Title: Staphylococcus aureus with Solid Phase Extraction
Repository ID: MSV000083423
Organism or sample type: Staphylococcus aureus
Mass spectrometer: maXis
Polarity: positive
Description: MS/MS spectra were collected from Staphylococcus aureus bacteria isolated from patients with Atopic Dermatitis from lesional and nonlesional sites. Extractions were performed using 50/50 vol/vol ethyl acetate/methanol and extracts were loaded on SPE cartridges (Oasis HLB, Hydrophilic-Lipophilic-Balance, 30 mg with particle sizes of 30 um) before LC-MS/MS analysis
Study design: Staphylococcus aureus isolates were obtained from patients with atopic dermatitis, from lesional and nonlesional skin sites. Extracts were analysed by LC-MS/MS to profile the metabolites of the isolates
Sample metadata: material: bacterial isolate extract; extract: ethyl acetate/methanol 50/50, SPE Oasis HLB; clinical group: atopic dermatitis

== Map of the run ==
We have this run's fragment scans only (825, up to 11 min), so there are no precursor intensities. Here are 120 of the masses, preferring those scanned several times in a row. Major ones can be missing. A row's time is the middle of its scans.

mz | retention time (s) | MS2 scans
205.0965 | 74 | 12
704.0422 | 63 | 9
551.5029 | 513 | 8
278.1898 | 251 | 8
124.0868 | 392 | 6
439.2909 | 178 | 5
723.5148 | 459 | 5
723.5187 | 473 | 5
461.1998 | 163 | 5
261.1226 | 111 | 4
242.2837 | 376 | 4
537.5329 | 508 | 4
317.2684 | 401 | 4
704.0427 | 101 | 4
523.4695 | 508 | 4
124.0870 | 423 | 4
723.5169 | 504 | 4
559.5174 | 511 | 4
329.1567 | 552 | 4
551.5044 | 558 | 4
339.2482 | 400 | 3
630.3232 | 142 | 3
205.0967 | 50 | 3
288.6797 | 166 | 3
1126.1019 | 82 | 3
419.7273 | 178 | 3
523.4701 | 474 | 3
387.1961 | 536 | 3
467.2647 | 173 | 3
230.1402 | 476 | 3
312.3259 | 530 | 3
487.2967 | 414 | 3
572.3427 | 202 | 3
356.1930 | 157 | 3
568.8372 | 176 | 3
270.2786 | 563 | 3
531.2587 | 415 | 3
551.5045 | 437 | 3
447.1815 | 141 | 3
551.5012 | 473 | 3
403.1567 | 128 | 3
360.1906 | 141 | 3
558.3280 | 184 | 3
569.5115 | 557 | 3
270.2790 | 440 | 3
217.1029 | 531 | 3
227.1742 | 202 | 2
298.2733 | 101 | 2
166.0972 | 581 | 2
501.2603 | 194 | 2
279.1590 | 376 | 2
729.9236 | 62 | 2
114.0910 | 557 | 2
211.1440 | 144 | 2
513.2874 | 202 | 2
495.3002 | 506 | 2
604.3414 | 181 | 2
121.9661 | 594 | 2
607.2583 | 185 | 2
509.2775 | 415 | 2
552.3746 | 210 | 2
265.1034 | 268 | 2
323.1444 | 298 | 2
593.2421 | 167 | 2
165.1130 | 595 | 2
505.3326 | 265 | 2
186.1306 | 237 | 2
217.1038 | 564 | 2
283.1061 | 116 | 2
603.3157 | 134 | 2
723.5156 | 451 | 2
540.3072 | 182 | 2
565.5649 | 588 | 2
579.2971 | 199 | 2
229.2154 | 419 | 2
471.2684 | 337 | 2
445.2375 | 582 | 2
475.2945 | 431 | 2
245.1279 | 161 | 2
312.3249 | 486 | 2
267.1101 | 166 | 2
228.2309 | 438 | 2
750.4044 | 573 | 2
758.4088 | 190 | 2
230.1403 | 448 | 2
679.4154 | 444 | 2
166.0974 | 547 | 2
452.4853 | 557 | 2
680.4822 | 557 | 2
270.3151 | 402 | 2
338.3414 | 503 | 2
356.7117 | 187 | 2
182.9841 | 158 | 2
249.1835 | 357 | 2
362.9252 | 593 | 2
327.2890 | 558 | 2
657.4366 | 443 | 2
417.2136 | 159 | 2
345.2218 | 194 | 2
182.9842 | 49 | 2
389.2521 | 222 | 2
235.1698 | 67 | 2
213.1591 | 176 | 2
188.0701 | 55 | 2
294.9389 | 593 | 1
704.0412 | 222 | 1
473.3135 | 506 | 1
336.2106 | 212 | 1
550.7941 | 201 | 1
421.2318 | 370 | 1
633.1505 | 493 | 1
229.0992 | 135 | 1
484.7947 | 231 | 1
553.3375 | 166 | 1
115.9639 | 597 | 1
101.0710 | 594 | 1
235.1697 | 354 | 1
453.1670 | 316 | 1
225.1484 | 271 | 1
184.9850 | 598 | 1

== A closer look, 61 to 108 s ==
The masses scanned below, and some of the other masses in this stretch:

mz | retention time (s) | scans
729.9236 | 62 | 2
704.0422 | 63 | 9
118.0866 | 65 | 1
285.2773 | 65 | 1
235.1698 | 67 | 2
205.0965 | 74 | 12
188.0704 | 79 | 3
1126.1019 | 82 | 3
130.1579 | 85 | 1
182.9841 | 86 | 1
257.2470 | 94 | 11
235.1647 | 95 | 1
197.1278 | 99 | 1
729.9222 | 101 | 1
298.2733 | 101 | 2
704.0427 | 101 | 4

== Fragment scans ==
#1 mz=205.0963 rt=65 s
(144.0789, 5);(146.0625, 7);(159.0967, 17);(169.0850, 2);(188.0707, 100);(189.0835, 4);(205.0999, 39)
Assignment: Likely Tryptophan, NC(Cc1c[nH]c2ccccc12)C(=O)O (C11H12N2O2, [M+H]+). Estimated probability 0.75. Likely class: Indoles and derivatives.
Peaks: 188.0707: C11H10NO2+ (NH3 lost); 144.0789: C10H10N+ (CH3NO2 lost)
Ranked candidates for C11H12N2O2 [M+H]+: Tryptophan, NC(Cc1c[nH]c2ccccc12)C(=O)O (75%); something else (25%)

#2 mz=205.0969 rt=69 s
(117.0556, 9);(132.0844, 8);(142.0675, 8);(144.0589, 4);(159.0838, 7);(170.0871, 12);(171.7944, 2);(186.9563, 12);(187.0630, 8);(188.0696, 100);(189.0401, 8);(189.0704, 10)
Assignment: C11H13N2O2+; most likely C11H12N2O2 as [M+H]+. No structure assigned. Estimated probability 0.88.
Peaks: 188.0696: C11H10NO2+ (NH3 lost)
Ranked candidates for C11H12N2O2 [M+H]+: Tryptophan, NC(Cc1c[nH]c2ccccc12)C(=O)O (23%); something else (77%)

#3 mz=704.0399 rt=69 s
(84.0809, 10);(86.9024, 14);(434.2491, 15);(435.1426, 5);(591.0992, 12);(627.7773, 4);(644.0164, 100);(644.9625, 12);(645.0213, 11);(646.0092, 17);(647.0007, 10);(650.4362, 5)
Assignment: Neutral losses: C3H9N to 644.9625, C2H4O2 to 644.0164. By mass alone: 84.0809 C5H10N+.

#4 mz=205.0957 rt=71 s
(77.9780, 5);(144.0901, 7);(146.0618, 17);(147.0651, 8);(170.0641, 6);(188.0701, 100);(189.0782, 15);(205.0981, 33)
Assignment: Likely Tryptophan, NC(Cc1c[nH]c2ccccc12)C(=O)O (C11H12N2O2, [M+H]+). Estimated probability 0.82. Likely class: Indoles and derivatives.
Peaks: 205.0981: C11H13N2O2+ precursor; 188.0701: C11H10NO2+ (NH3 lost)
Ranked candidates for C11H12N2O2 [M+H]+: Tryptophan, NC(Cc1c[nH]c2ccccc12)C(=O)O (82%); something else (18%)

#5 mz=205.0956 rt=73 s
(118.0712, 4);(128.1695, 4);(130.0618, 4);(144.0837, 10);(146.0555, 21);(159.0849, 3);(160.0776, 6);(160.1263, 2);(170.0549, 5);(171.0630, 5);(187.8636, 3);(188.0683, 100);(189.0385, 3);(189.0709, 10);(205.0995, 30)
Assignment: Likely Tryptophan, NC(Cc1c[nH]c2ccccc12)C(=O)O (C11H12N2O2, [M+H]+). Estimated probability 0.72. Likely class: Indoles and derivatives. This scan alone may not settle the call.
Peaks: 188.0683: C11H10NO2+ (NH3 lost)
Ranked candidates for C11H12N2O2 [M+H]+: Tryptophan, NC(Cc1c[nH]c2ccccc12)C(=O)O (72%); something else (28%)

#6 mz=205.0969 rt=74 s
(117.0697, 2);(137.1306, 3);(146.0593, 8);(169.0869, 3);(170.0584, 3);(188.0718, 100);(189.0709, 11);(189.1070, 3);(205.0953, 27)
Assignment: Likely Tryptophan, NC(Cc1c[nH]c2ccccc12)C(=O)O (C11H12N2O2, [M+H]+). Estimated probability 0.78. Likely class: Indoles and derivatives.
Peaks: 205.0953: C11H13N2O2+ precursor; 188.0718: C11H10NO2+ (NH3 lost); 146.0593: C9H8NO+ (C2H5NO lost)
Ranked candidates for C11H12N2O2 [M+H]+: Tryptophan, NC(Cc1c[nH]c2ccccc12)C(=O)O (78%); something else (22%)

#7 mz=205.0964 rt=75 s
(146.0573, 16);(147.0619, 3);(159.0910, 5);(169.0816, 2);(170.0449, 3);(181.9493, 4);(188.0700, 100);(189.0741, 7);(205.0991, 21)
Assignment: Likely Tryptophan, NC(Cc1c[nH]c2ccccc12)C(=O)O (C11H12N2O2, [M+H]+). Estimated probability 0.82. Likely class: Indoles and derivatives.
Peaks: 188.0700: C11H10NO2+ (NH3 lost); 159.0910: C10H11N2+ tryptophan immonium
Ranked candidates for C11H12N2O2 [M+H]+: Tryptophan, NC(Cc1c[nH]c2ccccc12)C(=O)O (82%); something else (18%)

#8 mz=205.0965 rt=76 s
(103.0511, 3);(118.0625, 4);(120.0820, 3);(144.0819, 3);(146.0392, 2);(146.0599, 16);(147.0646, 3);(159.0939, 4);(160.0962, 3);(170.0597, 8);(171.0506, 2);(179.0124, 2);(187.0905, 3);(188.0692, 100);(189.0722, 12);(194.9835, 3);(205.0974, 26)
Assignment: Putatively Tryptophan (C11H12N2O2, [M+H]+): NC(Cc1c[nH]c2ccccc12)C(=O)O Alternative with the same formula: O=C(O)CNCc1c[nH]c2ccccc12. Belongs to Organoheterocyclic compounds / Indoles and derivatives.
Peaks: 205.0974: C11H13N2O2+ precursor; 188.0692: C11H10NO2+ (NH3 lost); 170.0597: C11H8NO+ (H2O + NH3 lost); 146.0599: C9H8NO+ (C2H5NO lost); 144.0819: C10H10N+ (CH3NO2 lost)

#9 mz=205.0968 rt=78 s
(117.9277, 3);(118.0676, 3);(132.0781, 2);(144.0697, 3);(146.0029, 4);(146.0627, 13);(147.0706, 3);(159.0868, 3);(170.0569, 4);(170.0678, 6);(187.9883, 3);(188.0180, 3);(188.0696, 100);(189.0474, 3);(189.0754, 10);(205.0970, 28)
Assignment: Likely Tryptophan, NC(Cc1c[nH]c2ccccc12)C(=O)O (C11H12N2O2, [M+H]+). Estimated probability 0.72. Likely class: Indoles and derivatives. This scan alone may not settle the call.
Peaks: 205.0970: C11H13N2O2+ precursor; 188.0696: C11H10NO2+ (NH3 lost)
Ranked candidates for C11H12N2O2 [M+H]+: Tryptophan, NC(Cc1c[nH]c2ccccc12)C(=O)O (72%); something else (28%)

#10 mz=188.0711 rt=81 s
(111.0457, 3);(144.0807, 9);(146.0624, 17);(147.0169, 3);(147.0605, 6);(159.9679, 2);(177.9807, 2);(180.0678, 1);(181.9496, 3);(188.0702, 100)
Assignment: Composition C11H10NO2+; not identified further.

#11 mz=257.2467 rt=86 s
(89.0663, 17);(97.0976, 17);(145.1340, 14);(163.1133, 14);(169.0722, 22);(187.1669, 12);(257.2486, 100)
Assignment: Best ion formula, uncertain: C16H33O2+. This scan alone may not settle the call.

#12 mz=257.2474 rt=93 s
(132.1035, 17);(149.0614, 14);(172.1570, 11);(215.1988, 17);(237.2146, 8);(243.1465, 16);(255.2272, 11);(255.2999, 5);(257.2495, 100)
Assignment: Best ion formula, uncertain: C16H33O2+. This scan alone may not settle the call.

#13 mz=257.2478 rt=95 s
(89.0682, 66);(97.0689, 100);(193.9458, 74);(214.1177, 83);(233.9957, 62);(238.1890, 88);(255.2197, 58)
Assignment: Best ion formula, uncertain: C16H33O2+. This scan alone may not settle the call.

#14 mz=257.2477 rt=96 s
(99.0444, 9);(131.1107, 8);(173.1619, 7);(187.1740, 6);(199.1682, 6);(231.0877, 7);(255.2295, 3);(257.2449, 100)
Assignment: Best ion formula, uncertain: C16H33O2+. This scan alone may not settle the call.

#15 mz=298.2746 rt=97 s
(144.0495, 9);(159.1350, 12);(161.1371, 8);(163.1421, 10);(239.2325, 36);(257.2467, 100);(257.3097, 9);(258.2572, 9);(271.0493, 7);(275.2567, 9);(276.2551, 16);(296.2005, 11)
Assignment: Best ion formula, uncertain: C18H36NO2+. Estimated probability 0.79.
Peaks: 257.2467: C16H33O2+ (C2H3N lost)

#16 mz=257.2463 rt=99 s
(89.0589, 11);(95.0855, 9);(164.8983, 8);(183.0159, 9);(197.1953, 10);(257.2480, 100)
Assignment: C16H33O2+; most likely C16H32O2 as [M+H]+. No structure assigned.

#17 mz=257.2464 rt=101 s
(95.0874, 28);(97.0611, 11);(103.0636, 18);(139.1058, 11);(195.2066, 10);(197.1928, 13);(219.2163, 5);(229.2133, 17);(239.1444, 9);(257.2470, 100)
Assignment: Best ion formula, uncertain: C16H33O2+. This scan alone may not settle the call.

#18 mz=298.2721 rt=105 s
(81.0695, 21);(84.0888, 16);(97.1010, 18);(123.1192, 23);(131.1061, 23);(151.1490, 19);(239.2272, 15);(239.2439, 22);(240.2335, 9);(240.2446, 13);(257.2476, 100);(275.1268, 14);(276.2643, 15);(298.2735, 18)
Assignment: Composition C18H36NO2+; not identified further. Estimated probability 0.94.
Peaks: 298.2735: C18H36NO2+ precursor; 257.2476: C16H33O2+ (C2H3N lost); 240.2335: C15H30NO+ (C3H6O lost); 151.1490: C11H19+ (C7H17NO2 lost); 131.1061: C7H15O2+ (C11H21N lost); 97.1010: C7H13+; 81.0695: C6H9+

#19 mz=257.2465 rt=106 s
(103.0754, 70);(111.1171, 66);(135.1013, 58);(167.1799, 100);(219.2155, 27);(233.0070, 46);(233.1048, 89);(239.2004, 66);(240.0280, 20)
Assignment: By mass alone: 167.1799 C12H23+, 111.1171 C8H15+.

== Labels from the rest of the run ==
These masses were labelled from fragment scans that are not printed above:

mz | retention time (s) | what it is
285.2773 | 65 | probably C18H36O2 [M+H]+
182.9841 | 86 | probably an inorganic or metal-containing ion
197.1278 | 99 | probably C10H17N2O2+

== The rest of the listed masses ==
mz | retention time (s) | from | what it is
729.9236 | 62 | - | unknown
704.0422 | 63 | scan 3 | unknown
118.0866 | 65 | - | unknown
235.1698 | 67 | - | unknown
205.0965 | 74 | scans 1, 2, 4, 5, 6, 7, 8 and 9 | likely Tryptophan, C11H12N2O2 [M+H]+
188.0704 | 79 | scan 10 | probably C11H10NO2+
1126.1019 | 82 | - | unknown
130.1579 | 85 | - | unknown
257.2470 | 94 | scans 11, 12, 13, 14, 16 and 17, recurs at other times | probably C16H32O2 [M+H]+ (perhaps background, or a peak's tail)
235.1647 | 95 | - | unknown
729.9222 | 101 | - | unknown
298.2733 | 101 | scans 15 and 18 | tentatively C18H36NO2+
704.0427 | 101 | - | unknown